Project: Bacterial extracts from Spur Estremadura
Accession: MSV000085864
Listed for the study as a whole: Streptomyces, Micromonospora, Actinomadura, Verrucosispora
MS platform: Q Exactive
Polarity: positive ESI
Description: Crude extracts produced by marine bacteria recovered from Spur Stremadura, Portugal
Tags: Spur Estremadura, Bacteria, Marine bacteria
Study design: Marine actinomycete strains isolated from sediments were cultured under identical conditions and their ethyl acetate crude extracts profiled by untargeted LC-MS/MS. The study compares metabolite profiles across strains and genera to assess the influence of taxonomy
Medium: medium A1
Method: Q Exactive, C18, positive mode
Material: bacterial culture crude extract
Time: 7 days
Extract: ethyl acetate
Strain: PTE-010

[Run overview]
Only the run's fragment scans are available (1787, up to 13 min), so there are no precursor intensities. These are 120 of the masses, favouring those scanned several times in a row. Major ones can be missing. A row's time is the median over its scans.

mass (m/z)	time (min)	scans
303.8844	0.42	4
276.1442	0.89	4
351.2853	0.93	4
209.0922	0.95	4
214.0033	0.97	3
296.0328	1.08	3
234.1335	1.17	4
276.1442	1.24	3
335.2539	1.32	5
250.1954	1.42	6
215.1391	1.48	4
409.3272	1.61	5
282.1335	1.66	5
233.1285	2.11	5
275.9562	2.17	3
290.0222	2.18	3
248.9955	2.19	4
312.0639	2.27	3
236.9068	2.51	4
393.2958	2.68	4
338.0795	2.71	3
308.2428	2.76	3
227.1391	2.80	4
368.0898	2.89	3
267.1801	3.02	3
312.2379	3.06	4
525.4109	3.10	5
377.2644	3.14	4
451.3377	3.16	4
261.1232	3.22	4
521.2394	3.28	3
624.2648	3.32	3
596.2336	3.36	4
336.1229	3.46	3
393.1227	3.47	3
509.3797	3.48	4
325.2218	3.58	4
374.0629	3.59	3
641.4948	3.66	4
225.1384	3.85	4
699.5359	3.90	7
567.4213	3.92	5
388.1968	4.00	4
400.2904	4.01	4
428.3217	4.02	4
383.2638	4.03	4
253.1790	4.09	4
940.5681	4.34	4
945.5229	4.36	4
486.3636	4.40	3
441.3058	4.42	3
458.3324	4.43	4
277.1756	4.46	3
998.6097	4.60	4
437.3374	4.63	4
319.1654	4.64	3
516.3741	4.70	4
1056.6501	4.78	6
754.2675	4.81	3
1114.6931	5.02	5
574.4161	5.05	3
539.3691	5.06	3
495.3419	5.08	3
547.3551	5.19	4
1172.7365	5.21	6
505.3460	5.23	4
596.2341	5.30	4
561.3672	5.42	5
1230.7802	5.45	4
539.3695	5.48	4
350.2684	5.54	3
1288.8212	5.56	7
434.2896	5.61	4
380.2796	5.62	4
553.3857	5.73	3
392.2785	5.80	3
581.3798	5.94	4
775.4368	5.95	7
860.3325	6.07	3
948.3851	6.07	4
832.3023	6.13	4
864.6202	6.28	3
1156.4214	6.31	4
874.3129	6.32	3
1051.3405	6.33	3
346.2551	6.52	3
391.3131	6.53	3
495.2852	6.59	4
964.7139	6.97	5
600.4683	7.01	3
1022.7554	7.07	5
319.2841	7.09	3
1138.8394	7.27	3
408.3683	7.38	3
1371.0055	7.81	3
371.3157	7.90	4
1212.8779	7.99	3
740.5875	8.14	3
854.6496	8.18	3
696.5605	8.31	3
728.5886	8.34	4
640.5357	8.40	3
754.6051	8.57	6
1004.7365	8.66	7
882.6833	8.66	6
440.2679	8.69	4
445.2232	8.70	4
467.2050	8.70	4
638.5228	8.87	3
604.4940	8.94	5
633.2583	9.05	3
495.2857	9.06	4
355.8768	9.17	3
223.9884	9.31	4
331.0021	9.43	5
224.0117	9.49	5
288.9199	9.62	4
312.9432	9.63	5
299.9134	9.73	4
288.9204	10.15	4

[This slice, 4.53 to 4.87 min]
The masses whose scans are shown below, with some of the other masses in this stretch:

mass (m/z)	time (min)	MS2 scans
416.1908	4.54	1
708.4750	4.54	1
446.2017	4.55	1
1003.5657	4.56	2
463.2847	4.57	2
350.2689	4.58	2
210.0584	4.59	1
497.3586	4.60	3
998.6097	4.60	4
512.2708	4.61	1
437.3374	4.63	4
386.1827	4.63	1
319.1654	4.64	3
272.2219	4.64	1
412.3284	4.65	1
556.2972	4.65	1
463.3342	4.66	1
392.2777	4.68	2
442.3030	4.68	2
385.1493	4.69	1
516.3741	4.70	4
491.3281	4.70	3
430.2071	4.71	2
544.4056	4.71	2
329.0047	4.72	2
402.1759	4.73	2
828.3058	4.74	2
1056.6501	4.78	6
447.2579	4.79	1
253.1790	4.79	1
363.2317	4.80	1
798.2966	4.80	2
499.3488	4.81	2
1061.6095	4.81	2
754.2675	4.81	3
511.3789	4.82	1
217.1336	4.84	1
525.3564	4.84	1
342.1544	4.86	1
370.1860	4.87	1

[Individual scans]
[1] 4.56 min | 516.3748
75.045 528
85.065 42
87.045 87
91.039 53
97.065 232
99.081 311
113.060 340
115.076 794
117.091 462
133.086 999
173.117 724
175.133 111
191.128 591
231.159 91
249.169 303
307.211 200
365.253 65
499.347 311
Ion C24H54NO10+, likely [M+NH4]+ of C24H50O10; structure open. (p = 0.96).
Peak formulas, by exact mass: 75.045 C3H7O2+ | 85.065 C5H9O+ | 87.045 C4H7O2+ | 91.039 C3H7O3+ | 97.065 C6H9O+ | 99.081 C6H11O+ | 113.060 C6H9O2+ | 115.076 C6H11O2+ | 117.091 C6H13O2+ | 133.086 C6H13O3+ | 173.117 C9H17O3+ | 175.133 C9H19O3+ | 191.128 C9H19O4+ | 231.159 C12H23O4+ | 249.169 C12H25O5+ | 499.347 C24H51O10+

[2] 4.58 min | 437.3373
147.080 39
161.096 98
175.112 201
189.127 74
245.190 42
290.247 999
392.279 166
Mass differences fit C2H7N to 392.279. Tentative formulas, best first: C25H45N2O4+ 0.86. Top candidate: [M+H]+ of C25H44N2O4. Assuming C25H45N2O4+: fragment formulas: 392.279 C23H38NO4+, 290.247 C19H32NO+, 245.190 C17H25O+, 189.127 C13H17O+, 175.112 C12H15O+, 161.096 C11H13O+. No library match.

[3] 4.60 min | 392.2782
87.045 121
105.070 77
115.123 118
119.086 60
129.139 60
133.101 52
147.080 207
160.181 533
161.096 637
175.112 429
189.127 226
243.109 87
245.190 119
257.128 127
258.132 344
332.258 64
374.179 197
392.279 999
Fragments with one fitting formula: 160.181 C8H22N3+, 133.101 C10H13+, 129.139 C7H17N2+, 119.086 C9H11+, 115.123 C6H15N2+, 105.070 C8H9+, 87.045 C4H7O2+. No confident formula. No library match.

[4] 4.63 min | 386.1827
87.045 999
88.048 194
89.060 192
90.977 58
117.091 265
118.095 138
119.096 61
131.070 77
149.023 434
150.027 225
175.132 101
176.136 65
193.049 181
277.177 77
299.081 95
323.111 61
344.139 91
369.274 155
Ion C18H28NO8+, likely [M+NH4]+ of C18H24O8; structure open. (p = 0.98).
Peak formulas, by exact mass: 87.045 C4H7O2+ | 89.060 C4H9O2+ | 117.091 C6H13O2+ | 131.070 C6H11O3+ | 149.023 C8H5O3+ | 175.132 C9H19O3+ | 193.049 C10H9O4+ | 323.111 C16H19O7+

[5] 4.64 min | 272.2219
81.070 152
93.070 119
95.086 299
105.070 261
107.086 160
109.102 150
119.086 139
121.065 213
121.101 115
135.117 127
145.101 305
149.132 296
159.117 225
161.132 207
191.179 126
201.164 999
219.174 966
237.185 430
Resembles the [M+NH4]+ spectrum of 2-(7-hydroxy-6-methyloctyl)-2H-furan-5-one (CC(O)C(C)CCCCCC1C=CC(=O)O1, m/z 244.1907); the precursor differs by +C2H4. That gives C15H26O3 ([M+NH4]+). The link is tentative.
Peak formulas, by exact mass: 81.070 C6H9+ | 93.070 C7H9+ | 95.086 C7H11+ | 105.070 C8H9+ | 107.086 C8H11+ | 109.102 C8H13+ | 119.086 C9H11+ | 121.065 C8H9O+ | 121.101 C9H13+ | 135.117 C10H15+ | 145.101 C11H13+ | 149.132 C11H17+ | 159.117 C12H15+ | 161.132 C12H17+ | 191.179 C14H23+ | 201.164 C15H21+ | 219.174 C15H23O+ | 237.185 C15H25O2+

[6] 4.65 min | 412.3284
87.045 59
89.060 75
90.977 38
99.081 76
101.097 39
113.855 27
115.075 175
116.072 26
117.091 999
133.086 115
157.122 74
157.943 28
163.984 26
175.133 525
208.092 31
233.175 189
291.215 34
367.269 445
Mass differences fit C2H7N to 367.269. Fragments with one fitting formula: 99.081 C6H11O+, 89.060 C4H9O2+, 87.045 C4H7O2+. No confident formula. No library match.

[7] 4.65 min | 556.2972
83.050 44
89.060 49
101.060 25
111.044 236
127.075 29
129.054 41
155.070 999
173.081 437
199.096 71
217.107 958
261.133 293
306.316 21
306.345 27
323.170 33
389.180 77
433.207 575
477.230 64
Ion C24H46NO13+, likely [M+NH4]+ of C24H42O13; structure open. (p = 0.97). Likely class: Carboxylic acids and derivatives.
Peak formulas, by exact mass: 83.050 C5H7O+ | 89.060 C4H9O2+ | 111.044 C6H7O2+ | 129.054 C6H9O3+ | 155.070 C8H11O3+ | 173.081 C8H13O4+ | 199.096 C10H15O4+ | 217.107 C10H17O5+ | 261.133 C12H21O6+ | 477.230 C22H37O11+
Structure candidates for C24H42O13 [M+NH4]+, most likely first: 18% O=C(CCCCC(=O)OCCOCCOC(=O)CCCCC(=O)OCCOCCO)OCCOCCO (in silico) | 82% none of these

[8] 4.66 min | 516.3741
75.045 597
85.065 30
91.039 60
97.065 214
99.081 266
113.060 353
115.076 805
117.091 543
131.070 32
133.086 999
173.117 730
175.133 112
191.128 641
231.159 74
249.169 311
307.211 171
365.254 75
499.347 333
Ion C24H54NO10+, likely [M+NH4]+ of C24H50O10; structure open. (p = 0.96).
Peak formulas, by exact mass: 75.045 C3H7O2+ | 91.039 C3H7O3+ | 97.065 C6H9O+ | 99.081 C6H11O+ | 113.060 C6H9O2+ | 115.076 C6H11O2+ | 117.091 C6H13O2+ | 133.086 C6H13O3+ | 173.117 C9H17O3+ | 175.133 C9H19O3+ | 191.128 C9H19O4+ | 231.159 C12H23O4+ | 249.169 C12H25O5+ | 499.347 C24H51O10+

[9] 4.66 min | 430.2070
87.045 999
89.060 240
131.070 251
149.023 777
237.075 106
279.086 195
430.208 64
Ion C20H32NO9+, likely [M+NH4]+ of C20H28O9; structure open. (p = 0.86). Likely class: Benzene and substituted derivatives.
Peak formulas, by exact mass: 87.045 C4H7O2+ | 89.060 C4H9O2+ | 131.070 C6H11O3+ | 149.023 C8H5O3+ | 237.075 C12H13O5+ | 430.208 precursor

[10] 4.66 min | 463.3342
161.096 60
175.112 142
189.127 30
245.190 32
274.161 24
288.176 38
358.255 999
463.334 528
Tentative formulas, best first: C30H43N2O2+ 0.15. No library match.

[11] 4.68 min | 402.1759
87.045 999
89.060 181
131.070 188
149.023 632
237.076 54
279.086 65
Ion C18H28NO9+, likely [M+NH4]+ of C18H24O9; structure open. (p = 1.00). Likely class: Benzene and substituted derivatives.
Peak formulas, by exact mass: 87.045 C4H7O2+ | 89.060 C4H9O2+ | 131.070 C6H11O3+ | 149.023 C8H5O3+ | 237.076 C12H13O5+
Structure candidates for C18H24O9 [M+NH4]+, most likely first: 20% CC(=O)OCCOCCOC(=O)c1ccccc1C(=O)OCCOCCO (in silico) | 80% none of these

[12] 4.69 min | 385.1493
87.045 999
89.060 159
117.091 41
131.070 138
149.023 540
Comes out with scan 11, and together they fit one molecule, C18H24O9, as [M+NH4]+ there and [M+H]+ here. That would make the ion C18H25O9+.
Peak formulas, by exact mass: 87.045 C4H7O2+ | 89.060 C4H9O2+ | 117.091 C6H13O2+ | 131.070 C6H11O3+ | 149.023 C8H5O3+
Structure candidates for C18H24O9 [M+H]+, most likely first: 8% CC(=O)OCCOCCOCCOCCOC(=O)c1ccccc1C(=O)O (in silico) | 8% CC(=O)OCCOCCOC(=O)c1ccccc1C(=O)OCCOCCO (in silico) | 84% none of these

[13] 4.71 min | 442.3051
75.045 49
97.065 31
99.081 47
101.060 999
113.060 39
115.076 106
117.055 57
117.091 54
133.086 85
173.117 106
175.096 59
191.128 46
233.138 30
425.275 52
Ion C20H44NO9+, likely [M+NH4]+ of C20H40O9; structure open. (p = 0.87).
Peak formulas, by exact mass: 75.045 C3H7O2+ | 99.081 C6H11O+ | 101.060 C5H9O2+ | 115.076 C6H11O2+ | 117.055 C5H9O3+ | 117.091 C6H13O2+ | 133.086 C6H13O3+ | 173.117 C9H17O3+ | 175.096 C8H15O4+ | 191.128 C9H19O4+ | 425.275 C20H41O9+

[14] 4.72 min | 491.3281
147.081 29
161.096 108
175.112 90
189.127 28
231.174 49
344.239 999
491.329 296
Tentative formulas, best first: C31H43N2O3+ 0.14. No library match.

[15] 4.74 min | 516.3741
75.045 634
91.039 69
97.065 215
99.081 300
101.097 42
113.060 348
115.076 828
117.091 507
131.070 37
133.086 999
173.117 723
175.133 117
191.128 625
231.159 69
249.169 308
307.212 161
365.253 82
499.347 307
Ion C24H54NO10+, likely [M+NH4]+ of C24H50O10; structure open. (p = 0.96).
Peak formulas, by exact mass: 75.045 C3H7O2+ | 91.039 C3H7O3+ | 97.065 C6H9O+ | 99.081 C6H11O+ | 101.097 C6H13O+ | 113.060 C6H9O2+ | 115.076 C6H11O2+ | 117.091 C6H13O2+ | 133.086 C6H13O3+ | 173.117 C9H17O3+ | 175.133 C9H19O3+ | 191.128 C9H19O4+ | 231.159 C12H23O4+ | 249.169 C12H25O5+ | 499.347 C24H51O10+

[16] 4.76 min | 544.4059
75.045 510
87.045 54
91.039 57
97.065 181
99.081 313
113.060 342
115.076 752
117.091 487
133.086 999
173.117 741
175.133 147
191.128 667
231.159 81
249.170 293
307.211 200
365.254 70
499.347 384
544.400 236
Ion C26H58NO10+, likely [M+NH4]+ of C26H54O10; structure open. (p = 0.86).
Peak formulas, by exact mass: 75.045 C3H7O2+ | 87.045 C4H7O2+ | 91.039 C3H7O3+ | 97.065 C6H9O+ | 99.081 C6H11O+ | 113.060 C6H9O2+ | 115.076 C6H11O2+ | 117.091 C6H13O2+ | 133.086 C6H13O3+ | 173.117 C9H17O3+ | 175.133 C9H19O3+ | 191.128 C9H19O4+ | 231.159 C12H23O4+ | 249.170 C12H25O5+ | 499.347 C24H51O10+

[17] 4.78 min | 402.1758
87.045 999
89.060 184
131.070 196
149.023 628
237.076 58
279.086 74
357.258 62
Ion C18H28NO9+, likely [M+NH4]+ of C18H24O9; structure open. (p = 1.00). Likely class: Benzene and substituted derivatives.
Peak formulas, by exact mass: 87.045 C4H7O2+ | 89.060 C4H9O2+ | 131.070 C6H11O3+ | 149.023 C8H5O3+ | 237.076 C12H13O5+
Structure candidates for C18H24O9 [M+NH4]+, most likely first: 20% CC(=O)OCCOCCOC(=O)c1ccccc1C(=O)OCCOCCO (in silico) | 80% none of these

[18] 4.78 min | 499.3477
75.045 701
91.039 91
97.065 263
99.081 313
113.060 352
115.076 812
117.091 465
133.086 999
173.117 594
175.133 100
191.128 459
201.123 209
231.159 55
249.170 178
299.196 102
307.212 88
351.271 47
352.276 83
Ion C24H51O10+, likely [M+H]+ of C24H50O10; structure open. (p = 0.91).
Peak formulas, by exact mass: 75.045 C3H7O2+ | 91.039 C3H7O3+ | 97.065 C6H9O+ | 99.081 C6H11O+ | 113.060 C6H9O2+ | 115.076 C6H11O2+ | 117.091 C6H13O2+ | 133.086 C6H13O3+ | 173.117 C9H17O3+ | 175.133 C9H19O3+ | 191.128 C9H19O4+ | 231.159 C12H23O4+ | 249.170 C12H25O5+ | 307.212 C15H31O6+

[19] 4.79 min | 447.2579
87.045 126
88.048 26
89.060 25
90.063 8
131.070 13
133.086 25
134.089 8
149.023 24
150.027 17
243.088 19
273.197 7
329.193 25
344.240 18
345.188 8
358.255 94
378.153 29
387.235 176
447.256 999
Mass differences fit C2H4O2 to 387.235. Fragments with one fitting formula: 89.060 C4H9O2+, 87.045 C4H7O2+. No confident formula. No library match.

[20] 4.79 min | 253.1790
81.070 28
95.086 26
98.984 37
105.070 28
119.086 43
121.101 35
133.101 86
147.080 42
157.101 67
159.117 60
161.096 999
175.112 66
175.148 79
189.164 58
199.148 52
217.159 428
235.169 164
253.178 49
Ion C15H25O3+, likely [M+H]+ of C15H24O3; structure open. Much of the strong signal is not assigned to this ion.

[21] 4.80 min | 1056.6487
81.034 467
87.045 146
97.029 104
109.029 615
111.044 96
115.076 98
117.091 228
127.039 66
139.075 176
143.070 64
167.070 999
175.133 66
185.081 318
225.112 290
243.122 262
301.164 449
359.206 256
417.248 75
Fragments with one fitting formula: 87.045 C4H7O2+, 81.034 C5H5O+. No confident formula. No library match.

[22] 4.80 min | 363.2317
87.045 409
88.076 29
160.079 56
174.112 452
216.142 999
Fragments with one fitting formula: 87.045 C4H7O2+. Tentative formulas, best first: C17H35N2O4S+ 0.27. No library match.

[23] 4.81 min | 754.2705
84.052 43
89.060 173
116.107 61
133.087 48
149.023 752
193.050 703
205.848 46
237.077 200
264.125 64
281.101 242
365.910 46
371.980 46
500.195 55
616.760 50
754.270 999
Fragments with one fitting formula: 133.087 C6H13O3+, 89.060 C4H9O2+. Often a marker: 89.060 (polyethylene glycol unit); isomers are possible. Tentative formulas, best first: C31H49NO18P+ 0.11. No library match.

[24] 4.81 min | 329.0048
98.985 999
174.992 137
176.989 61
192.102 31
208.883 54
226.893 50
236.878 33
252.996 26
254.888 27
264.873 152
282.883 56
Reads as inorganic or metal-containing ion. (p = 0.80)

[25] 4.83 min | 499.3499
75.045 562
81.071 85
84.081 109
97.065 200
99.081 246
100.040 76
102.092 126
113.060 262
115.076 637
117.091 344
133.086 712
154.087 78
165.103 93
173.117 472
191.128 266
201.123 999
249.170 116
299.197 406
Fragments with one fitting formula: 102.092 C5H12NO+, 100.040 C4H6NO2+, 99.081 C6H11O+, 97.065 C6H9O+, 84.081 C5H10N+, 81.071 C6H9+, 75.045 C3H7O2+. No confident formula. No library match.

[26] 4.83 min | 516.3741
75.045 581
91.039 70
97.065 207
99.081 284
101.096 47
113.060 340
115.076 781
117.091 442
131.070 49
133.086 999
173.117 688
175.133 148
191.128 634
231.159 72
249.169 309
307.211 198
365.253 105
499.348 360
Ion C24H54NO10+, likely [M+NH4]+ of C24H50O10; structure open. (p = 0.96).
Peak formulas, by exact mass: 75.045 C3H7O2+ | 91.039 C3H7O3+ | 97.065 C6H9O+ | 99.081 C6H11O+ | 101.096 C6H13O+ | 113.060 C6H9O2+ | 115.076 C6H11O2+ | 117.091 C6H13O2+ | 131.070 C6H11O3+ | 133.086 C6H13O3+ | 173.117 C9H17O3+ | 175.133 C9H19O3+ | 191.128 C9H19O4+ | 231.159 C12H23O4+ | 249.169 C12H25O5+ | 499.348 C24H51O10+

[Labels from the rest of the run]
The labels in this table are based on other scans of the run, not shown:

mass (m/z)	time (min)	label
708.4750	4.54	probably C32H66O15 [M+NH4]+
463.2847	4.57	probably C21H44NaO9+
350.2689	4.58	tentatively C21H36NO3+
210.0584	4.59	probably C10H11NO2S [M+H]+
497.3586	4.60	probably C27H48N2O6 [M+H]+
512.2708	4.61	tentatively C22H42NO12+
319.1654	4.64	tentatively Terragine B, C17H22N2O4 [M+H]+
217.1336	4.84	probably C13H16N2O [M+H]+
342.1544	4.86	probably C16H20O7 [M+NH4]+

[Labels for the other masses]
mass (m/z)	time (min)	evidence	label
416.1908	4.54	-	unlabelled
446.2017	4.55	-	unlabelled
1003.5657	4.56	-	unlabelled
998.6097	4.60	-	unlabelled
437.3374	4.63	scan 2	unlabelled
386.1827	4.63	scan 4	probably C18H24O8 [M+NH4]+
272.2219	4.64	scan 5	probably C15H26O3 [M+NH4]+
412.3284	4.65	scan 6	unlabelled
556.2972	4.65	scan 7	probably C24H42O13 [M+NH4]+
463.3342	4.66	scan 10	unlabelled
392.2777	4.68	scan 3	unlabelled
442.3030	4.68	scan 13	probably C20H40O9 [M+NH4]+
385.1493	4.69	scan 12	probably C18H24O9 [M+H]+
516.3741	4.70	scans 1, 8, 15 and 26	probably C24H50O10 [M+NH4]+
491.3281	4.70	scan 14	unlabelled
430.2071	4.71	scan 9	probably C20H28O9 [M+NH4]+
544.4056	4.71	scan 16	probably C26H54O10 [M+NH4]+
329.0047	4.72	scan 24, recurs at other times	probably an inorganic or metal-containing ion (perhaps background, or a peak's tail)
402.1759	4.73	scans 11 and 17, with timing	probably [M+NH4]+ of the molecule that gives 385.1493 (C18H24O9)
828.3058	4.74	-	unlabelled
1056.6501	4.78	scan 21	unlabelled
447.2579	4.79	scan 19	unlabelled
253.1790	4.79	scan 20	probably C15H24O3 [M+H]+ (the spectrum may be mixed)
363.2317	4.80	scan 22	unlabelled
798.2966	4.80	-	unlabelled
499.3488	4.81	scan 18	probably C24H50O10 [M+H]+
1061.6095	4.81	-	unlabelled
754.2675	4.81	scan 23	unlabelled
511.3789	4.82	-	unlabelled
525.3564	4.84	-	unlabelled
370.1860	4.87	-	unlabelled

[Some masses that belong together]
- At 4.69 min, 2 masses probably come from one molecule, C18H24O9: 385.1493 [M+H]+ and 402.1759 [M+NH4]+.